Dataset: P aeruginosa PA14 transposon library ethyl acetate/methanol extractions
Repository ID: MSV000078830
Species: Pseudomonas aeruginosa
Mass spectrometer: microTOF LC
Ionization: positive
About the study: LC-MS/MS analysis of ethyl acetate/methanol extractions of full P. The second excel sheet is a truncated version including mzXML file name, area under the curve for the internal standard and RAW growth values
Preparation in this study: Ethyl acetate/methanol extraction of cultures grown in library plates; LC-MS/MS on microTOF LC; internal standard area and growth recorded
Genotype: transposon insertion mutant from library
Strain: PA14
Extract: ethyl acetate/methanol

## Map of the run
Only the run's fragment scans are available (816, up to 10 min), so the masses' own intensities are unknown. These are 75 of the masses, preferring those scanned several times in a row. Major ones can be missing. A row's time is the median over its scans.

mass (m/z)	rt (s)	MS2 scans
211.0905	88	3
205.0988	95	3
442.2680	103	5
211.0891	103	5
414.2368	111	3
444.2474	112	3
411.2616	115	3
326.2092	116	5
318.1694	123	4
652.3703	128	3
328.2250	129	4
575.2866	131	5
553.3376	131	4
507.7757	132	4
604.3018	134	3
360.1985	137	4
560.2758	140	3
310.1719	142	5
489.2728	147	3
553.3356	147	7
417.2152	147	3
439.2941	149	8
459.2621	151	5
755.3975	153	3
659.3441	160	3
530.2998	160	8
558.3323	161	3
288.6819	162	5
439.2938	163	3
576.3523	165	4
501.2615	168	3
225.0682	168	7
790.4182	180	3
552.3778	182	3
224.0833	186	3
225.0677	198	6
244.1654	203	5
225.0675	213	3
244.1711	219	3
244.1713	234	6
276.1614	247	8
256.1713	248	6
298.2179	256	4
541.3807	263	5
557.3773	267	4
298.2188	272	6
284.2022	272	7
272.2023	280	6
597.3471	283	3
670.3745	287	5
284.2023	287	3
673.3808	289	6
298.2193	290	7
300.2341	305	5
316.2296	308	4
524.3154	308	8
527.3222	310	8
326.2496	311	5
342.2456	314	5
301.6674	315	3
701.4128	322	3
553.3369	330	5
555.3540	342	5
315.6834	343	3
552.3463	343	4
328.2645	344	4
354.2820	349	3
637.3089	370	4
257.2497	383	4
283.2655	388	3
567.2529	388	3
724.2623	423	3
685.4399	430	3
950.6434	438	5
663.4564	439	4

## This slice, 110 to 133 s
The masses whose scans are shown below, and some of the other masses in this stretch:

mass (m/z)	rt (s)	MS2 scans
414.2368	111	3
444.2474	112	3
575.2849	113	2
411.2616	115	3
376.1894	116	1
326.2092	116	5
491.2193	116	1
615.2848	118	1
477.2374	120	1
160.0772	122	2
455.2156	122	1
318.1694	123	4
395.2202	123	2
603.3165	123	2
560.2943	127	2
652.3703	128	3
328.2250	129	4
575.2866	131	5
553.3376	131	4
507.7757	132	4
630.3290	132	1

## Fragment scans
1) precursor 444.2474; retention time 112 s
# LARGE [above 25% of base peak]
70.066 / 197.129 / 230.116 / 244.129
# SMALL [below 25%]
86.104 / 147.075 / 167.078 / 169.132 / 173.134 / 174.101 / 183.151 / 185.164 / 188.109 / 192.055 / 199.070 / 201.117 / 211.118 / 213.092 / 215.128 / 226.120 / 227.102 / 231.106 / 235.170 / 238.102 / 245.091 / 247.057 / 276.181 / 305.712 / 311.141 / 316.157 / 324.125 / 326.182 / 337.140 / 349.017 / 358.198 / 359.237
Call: Likely formula C19H33N5O7 ([M+H]+, ion C19H34N5O7+). A better scan would help confirm this.
Fragment ions: 358.198 C16H28N3O6+ loss of C3H6N2O | 337.140 C16H21N2O6+ | 326.182 C14H24N5O4+ | 311.141 C18H19N2O3+ | 247.057 C8H11N2O7+ | 244.129 C10H18N3O4+ | 238.102 C7H16N3O6+ | 235.170 C15H23O2+ | 231.106 C8H15N4O4+ | 230.116 C14H16NO2+ | 227.102 C10H15N2O4+ | 226.120 C10H16N3O3+ | 213.092 C14H13O2+ | 197.129 C10H17N2O2+ | 185.164 C10H21N2O+ | 183.151 C10H19N2O+ | 174.101 C10H12N3+ | 173.134 C13H17+ | 70.066 C4H8N+
Structure candidates for C19H33N5O7 [M+H]+, most likely first: CC(C)C(NC(=O)C(N)C(C)O)C(=O)N1CCCC1C(=O)NC(CCC(N)=O)C(=O)O (in silico), p=0.07 | CCC(C)C(NC(=O)C(N)CO)C(=O)N1CCCC1C(=O)NC(CCC(N)=O)C(=O)O (in silico), p=0.05 | other, p=0.88

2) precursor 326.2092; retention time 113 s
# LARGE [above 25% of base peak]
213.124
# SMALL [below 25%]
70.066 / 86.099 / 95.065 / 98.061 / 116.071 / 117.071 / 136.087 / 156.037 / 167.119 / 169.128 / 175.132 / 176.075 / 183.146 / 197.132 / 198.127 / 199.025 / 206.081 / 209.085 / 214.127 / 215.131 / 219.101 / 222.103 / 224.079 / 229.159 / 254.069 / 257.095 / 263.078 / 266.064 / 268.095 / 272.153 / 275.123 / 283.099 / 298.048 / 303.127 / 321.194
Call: Ion formula probably C16H28N3O4+.
Fragment ions: 219.101 C13H15O3+ | 213.124 C10H17N2O3+ | 198.127 C14H16N+ | 197.132 C15H17+ | 175.132 C9H19O3+ | 167.119 C9H15N2O+ | 136.087 C7H10N3+ | 117.071 C9H9+ | 116.071 C5H10NO2+ | 98.061 C5H8NO+ | 70.066 C4H8N+
Structure candidates for C16H27N3O4 [M+H]+, most likely first: Ile-Pro-Pro, CCC(C)C(N)C(=O)N1CCCC1C(=O)N1CCCC1C(=O)O, p=0.38 | Leu-Pro-Pro, CC(C)CC(N)C(=O)N1CCCC1C(=O)N1CCCC1C(=O)O, p=0.13 | other, p=0.49

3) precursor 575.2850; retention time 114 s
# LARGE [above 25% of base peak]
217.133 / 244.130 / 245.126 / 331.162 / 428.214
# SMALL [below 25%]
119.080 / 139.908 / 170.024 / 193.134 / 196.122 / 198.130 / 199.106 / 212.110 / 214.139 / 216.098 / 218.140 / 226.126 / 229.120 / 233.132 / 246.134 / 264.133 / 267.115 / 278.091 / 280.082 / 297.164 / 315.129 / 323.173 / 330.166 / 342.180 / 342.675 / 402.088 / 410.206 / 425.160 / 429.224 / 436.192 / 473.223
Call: Tentatively NC(=O)CCC(NC(=O)C1CCCN1C(=O)C1CCCN1C(=O)C(N)Cc1ccccc1)C(=O)NC(CO)C(=O)O or a related isomer (C27H38N6O8, [M+H]+). A better scan would help confirm this.
Fragment ions: 473.223 C25H33N2O7+ | 436.192 C22H30NO8+ | 429.224 C21H29N6O4+ | 264.133 C13H18N3O3+ | 244.130 C10H18N3O4+ | 233.132 C18H17+ | 217.133 C13H17N2O+ | 216.098 C8H14N3O4+ | 198.130 C14H16N+ | 193.134 C11H17N2O+

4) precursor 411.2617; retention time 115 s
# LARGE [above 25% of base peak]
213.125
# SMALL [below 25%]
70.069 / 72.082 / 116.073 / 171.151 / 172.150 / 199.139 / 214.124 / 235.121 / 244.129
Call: [M+H]+ of C20H34N4O5; probably CC(C)C(N)C(=O)NC(C(=O)N1CCCC1C(=O)N1CCCC1C(=O)O)C(C)C or a near isomer. Likely class: Polypeptides.
Fragment ions: 214.124 C14H16NO+ | 171.151 C9H19N2O+

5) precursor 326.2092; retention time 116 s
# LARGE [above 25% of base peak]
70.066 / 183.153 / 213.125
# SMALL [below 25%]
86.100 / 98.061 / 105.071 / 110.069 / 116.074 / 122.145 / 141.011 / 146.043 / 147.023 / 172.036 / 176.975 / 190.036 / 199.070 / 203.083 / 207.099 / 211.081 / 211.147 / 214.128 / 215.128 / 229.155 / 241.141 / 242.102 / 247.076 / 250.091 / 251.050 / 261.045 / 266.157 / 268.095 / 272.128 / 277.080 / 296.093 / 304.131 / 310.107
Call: Ion formula probably C16H28N3O4+.
Fragment ions: 241.141 C13H21O4+ loss of C3H7N3 | 229.155 C11H21N2O3+ loss of C5H7NO | 199.070 C8H11N2O4+ | 172.036 C5H6N3O4+ | 146.043 C5H8NO4+ | 105.071 C8H9+ | 98.061 C5H8NO+ | 70.066 C4H8N+
Structure candidates for C16H27N3O4 [M+H]+, most likely first: Ile-Pro-Pro, CCC(C)C(N)C(=O)N1CCCC1C(=O)N1CCCC1C(=O)O, p=0.31 | Leu-Pro-Pro, CC(C)CC(N)C(=O)N1CCCC1C(=O)N1CCCC1C(=O)O, p=0.17 | Pro-Ile-Pro, CCC(C)C(NC(=O)C1CCCN1)C(=O)N1CCCC1C(=O)O, p=0.04 | other, p=0.48

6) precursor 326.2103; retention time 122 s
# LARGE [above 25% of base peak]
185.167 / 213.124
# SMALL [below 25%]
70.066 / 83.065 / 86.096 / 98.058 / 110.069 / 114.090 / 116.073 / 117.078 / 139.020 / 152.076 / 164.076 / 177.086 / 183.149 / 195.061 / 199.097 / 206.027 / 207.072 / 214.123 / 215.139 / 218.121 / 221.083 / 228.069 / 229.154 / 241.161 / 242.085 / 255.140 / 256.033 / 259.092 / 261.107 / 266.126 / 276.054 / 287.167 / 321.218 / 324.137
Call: Tentatively Ile-Pro-Pro, CCC(C)C(N)C(=O)N1CCCC1C(=O)N1CCCC1C(=O)O or a related isomer (C16H27N3O4, [M+H]+). Likely class: Polypeptides.
Fragment ions: 229.154 C11H21N2O3+ loss of C5H7NO | 215.139 C10H19N2O3+ | 214.123 C14H16NO+ | 213.124 C10H17N2O3+ | 185.167 C10H21N2O+ | 183.149 C10H19N2O+ | 86.096 C5H12N+ | 70.066 C4H8N+
Structure candidates for C16H27N3O4 [M+H]+, most likely first: Ile-Pro-Pro, CCC(C)C(N)C(=O)N1CCCC1C(=O)N1CCCC1C(=O)O, p=0.32 | Leu-Pro-Pro, CC(C)CC(N)C(=O)N1CCCC1C(=O)N1CCCC1C(=O)O, p=0.26 | other, p=0.42

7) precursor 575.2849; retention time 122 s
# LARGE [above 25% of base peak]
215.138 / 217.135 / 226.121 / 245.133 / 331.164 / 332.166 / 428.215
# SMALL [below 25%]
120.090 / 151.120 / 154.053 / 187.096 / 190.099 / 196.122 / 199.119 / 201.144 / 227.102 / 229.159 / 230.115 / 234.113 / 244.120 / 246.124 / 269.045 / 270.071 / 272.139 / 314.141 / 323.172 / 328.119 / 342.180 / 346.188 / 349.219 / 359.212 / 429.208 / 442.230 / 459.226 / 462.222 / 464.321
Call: Tentatively NC(=O)CCC(NC(=O)C1CCCN1C(=O)C1CCCN1C(=O)C(N)Cc1ccccc1)C(=O)NC(CO)C(=O)O or a related isomer (C27H38N6O8, [M+H]+). Likely class: Polypeptides. A better scan would help confirm this.
Fragment ions: 462.222 C23H32N3O7+ | 459.226 C23H31N4O6+ | 332.166 C22H22NO2+ | 328.119 C18H18NO5+ | 246.124 C13H16N3O2+ | 234.113 C13H16NO3+ | 230.115 C9H16N3O4+ | 229.159 C16H21O+ | 217.135 C13H17N2O+ | 215.138 C10H19N2O3+ | 201.144 C7H17N6O+ | 199.119 C8H15N4O2+ | 151.120 C4H15N4O2+

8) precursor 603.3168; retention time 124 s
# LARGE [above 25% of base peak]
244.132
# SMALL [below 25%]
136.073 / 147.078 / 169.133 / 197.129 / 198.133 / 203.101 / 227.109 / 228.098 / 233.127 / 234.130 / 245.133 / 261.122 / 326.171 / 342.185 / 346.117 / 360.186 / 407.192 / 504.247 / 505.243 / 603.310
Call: [M+H]+ of C29H42N6O8; probably CC(C)C(N)C(=O)N1CCCC1C(=O)NC(Cc1ccc(O)cc1)C(=O)N1CCCC1C(=O)NC(CCC(N)=O)C(=O)O or a near isomer. Likely class: Polypeptides.
Fragment ions: 603.310 C29H43N6O8+ (precursor) | 360.186 C14H26N5O6+ | 233.127 C13H17N2O2+ | 197.129 C10H17N2O2+ | 169.133 C9H17N2O+

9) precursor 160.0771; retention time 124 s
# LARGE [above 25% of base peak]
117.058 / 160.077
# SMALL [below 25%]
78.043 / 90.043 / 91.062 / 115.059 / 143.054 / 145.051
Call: Likely formula C10H9NO ([M+H]+, ion C10H10NO+).
Structure candidates for C10H9NO [M+H]+, most likely first: 6-methoxyquinoline, COc1ccc2ncccc2c1, p=0.49 | 1-methyl-2-quinolinone, Cn1c(=O)ccc2ccccc21, p=0.06 | 3-methyl-4-methylidene-1H-indol-2-one, C=c1cccc2c1=C(C)C(=O)N2, p=0.04 | other, p=0.41

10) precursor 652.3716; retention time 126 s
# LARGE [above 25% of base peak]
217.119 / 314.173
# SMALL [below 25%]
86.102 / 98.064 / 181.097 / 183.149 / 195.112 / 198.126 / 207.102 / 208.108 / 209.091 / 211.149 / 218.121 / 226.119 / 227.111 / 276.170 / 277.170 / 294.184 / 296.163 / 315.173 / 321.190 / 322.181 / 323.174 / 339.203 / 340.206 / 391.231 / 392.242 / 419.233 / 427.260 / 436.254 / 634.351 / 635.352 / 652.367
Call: Likely formula C30H49N7O9 ([M+H]+, ion C30H50N7O9+). Likely class: Polypeptides.
Fragment ions: 652.367 C30H50N7O9+ (precursor) | 634.351 C30H48N7O8+ loss of H2O | 276.170 C15H22N3O2+ | 226.119 C10H16N3O3+ | 209.091 C10H13N2O3+ | 208.108 C10H14N3O2+ | 195.112 C10H15N2O2+
Structure candidates for C30H49N7O9 [M+H]+, most likely first: CC(C)CC(NC(=O)C1CCCN1C(=O)C(N)CCC(N)=O)C(=O)N1CCCC1C(=O)N1CCCC1C(=O)NC(C(=O)O)C(C)O (in silico), p=0.13 | other, p=0.87

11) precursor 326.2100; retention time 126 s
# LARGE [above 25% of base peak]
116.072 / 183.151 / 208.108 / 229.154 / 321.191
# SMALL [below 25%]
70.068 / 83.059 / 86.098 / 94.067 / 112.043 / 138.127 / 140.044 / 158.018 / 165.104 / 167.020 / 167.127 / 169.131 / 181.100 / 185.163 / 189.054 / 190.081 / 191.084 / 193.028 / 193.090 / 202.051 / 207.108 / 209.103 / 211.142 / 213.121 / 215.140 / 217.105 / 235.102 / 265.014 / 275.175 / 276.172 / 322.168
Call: Likely formula C16H27N3O4 ([M+H]+, ion C16H28N3O4+). A better scan would help confirm this.
Fragment ions: 276.172 C15H22N3O2+ | 229.154 C11H21N2O3+ loss of C5H7NO | 215.140 C10H19N2O3+ | 211.142 C11H19N2O2+ | 208.108 C10H14N3O2+ | 190.081 C6H12N3O4+ | 185.163 C10H21N2O+ | 183.151 C10H19N2O+ | 181.100 C14H13+ | 165.104 C9H13N2O+ | 158.018 C4H4N3O4+ | 140.044 C5H6N3O2+ | 138.127 C9H16N+ | 116.072 C5H10NO2+ | 94.067 C6H8N+ | 86.098 C5H12N+ | 83.059 C4H7N2+
Structure candidates for C16H27N3O4 [M+H]+, most likely first: Ile-Pro-Pro, CCC(C)C(N)C(=O)N1CCCC1C(=O)N1CCCC1C(=O)O, p=0.24 | Leu-Pro-Pro, CC(C)CC(N)C(=O)N1CCCC1C(=O)N1CCCC1C(=O)O, p=0.22 | other, p=0.54

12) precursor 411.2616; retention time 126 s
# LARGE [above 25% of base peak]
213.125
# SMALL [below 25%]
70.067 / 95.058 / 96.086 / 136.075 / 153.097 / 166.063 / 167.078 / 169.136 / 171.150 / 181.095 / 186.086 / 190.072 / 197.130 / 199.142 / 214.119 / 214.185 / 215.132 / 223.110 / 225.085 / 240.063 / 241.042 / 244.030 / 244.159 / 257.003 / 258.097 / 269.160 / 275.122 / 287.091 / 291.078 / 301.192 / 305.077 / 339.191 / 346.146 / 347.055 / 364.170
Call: Tentatively CC(C)C(N)C(=O)NC(C(=O)N1CCCC1C(=O)N1CCCC1C(=O)O)C(C)C or a related isomer (C20H34N4O5, [M+H]+).
Fragment ions: 269.160 C12H21N4O3+ | 197.130 C10H17N2O2+ | 186.086 C7H12N3O3+ | 171.150 C9H19N2O+ | 136.075 C8H10NO+ | 70.067 C4H8N+

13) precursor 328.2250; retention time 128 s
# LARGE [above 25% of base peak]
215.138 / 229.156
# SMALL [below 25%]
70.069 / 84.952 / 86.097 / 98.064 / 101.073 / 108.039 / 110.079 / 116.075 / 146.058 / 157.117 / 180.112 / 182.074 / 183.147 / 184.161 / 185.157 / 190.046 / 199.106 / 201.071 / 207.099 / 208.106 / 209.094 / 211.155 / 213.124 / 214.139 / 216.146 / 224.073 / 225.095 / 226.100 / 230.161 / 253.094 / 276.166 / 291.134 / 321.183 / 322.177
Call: Ion formula probably C16H30N3O4+.
Fragment ions: 229.156 C11H21N2O3+ loss of C5H9NO | 215.138 C10H19N2O3+ | 213.124 C10H17N2O3+ | 199.106 C9H15N2O3+ | 183.147 C10H19N2O+ | 180.112 C9H14N3O+ | 146.058 C9H8NO+ | 86.097 C5H12N+
Structure candidates for C16H29N3O4 [M+H]+, most likely first: CCC(C)C(NC(=O)C1CCCN1C(=O)C(N)C(C)C)C(=O)O, p=0.15 | Diprotin B, CC(C)CC(NC(=O)C1CCCN1C(=O)C(N)C(C)C)C(=O)O, p=0.14 | Ile-Pro-Val, CCC(C)C(N)C(=O)N1CCCC1C(=O)NC(C(=O)O)C(C)C, p=0.10 | other, p=0.61

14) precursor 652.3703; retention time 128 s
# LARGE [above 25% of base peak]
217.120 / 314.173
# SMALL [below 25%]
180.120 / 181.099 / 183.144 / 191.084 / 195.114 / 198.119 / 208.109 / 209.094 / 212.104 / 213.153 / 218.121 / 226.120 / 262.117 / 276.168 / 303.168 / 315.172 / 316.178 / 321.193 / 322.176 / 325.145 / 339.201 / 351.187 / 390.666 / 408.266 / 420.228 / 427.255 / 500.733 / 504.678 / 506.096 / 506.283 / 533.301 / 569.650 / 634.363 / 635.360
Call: Likely formula C30H49N7O9 ([M+H]+, ion C30H50N7O9+). Likely class: Polypeptides.
Fragment ions: 634.363 C30H48N7O8+ loss of H2O | 226.120 C10H16N3O3+ | 208.109 C10H14N3O2+ | 181.099 C9H13N2O2+
Structure candidates for C30H49N7O9 [M+H]+, most likely first: CC(C)CC(NC(=O)C1CCCN1C(=O)C(N)CCC(N)=O)C(=O)N1CCCC1C(=O)N1CCCC1C(=O)NC(C(=O)O)C(C)O (in silico), p=0.13 | other, p=0.87

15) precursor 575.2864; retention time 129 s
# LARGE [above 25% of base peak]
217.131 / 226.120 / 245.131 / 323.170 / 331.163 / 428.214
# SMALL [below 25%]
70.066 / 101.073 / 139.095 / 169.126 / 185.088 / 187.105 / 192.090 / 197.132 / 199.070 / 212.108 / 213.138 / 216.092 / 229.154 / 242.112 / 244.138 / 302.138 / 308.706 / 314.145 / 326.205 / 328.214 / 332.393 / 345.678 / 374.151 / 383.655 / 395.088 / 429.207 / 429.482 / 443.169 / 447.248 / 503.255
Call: Tentatively NC(=O)CCC(NC(=O)C1CCCN1C(=O)C1CCCN1C(=O)C(N)Cc1ccccc1)C(=O)NC(CO)C(=O)O or a related isomer (C27H38N6O8, [M+H]+). Likely class: Polypeptides. A better scan would help confirm this.
Fragment ions: 314.145 C12H20N5O5+ | 244.138 C9H18N5O3+ | 229.154 C11H21N2O3+ | 226.120 C10H16N3O3+ | 213.138 C14H17N2+ | 212.108 C14H14NO+ | 197.132 C15H17+ | 101.073 C4H9N2O+ | 70.066 C4H8N+

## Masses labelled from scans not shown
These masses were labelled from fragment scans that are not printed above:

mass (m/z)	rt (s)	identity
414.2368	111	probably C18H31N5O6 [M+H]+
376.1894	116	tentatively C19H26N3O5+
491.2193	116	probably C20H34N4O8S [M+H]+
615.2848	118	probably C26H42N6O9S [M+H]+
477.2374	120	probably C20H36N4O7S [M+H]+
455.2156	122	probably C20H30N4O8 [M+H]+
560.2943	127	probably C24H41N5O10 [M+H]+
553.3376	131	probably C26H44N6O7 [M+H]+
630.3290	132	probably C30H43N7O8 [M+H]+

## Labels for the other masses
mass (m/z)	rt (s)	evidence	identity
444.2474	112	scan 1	probably C19H33N5O7 [M+H]+
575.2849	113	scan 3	tentatively NC(=O)CCC(NC(=O)C1CCCN1C(=O)C1CCCN1C(=O)C(N)Cc1ccccc1)C(=O)NC(CO)C(=O)O or an isomer, C27H38N6O8 [M+H]+
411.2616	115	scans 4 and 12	likely CC(C)C(N)C(=O)NC(C(=O)N1CCCC1C(=O)N1CCCC1C(=O)O)C(C)C or an isomer, C20H34N4O5 [M+H]+
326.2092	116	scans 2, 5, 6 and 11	tentatively Ile-Pro-Pro or an isomer, C16H27N3O4 [M+H]+
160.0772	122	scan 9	probably C10H9NO [M+H]+
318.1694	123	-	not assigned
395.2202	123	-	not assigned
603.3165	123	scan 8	likely CC(C)C(N)C(=O)N1CCCC1C(=O)NC(Cc1ccc(O)cc1)C(=O)N1CCCC1C(=O)NC(CCC(N)=O)C(=O)O or an isomer, C29H42N6O8 [M+H]+
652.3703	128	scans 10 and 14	probably C30H49N7O9 [M+H]+
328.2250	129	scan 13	tentatively C16H30N3O4+
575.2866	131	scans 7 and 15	tentatively NC(=O)CCC(NC(=O)C1CCCN1C(=O)C1CCCN1C(=O)C(N)Cc1ccccc1)C(=O)NC(CO)C(=O)O or an isomer, C27H38N6O8 [M+H]+
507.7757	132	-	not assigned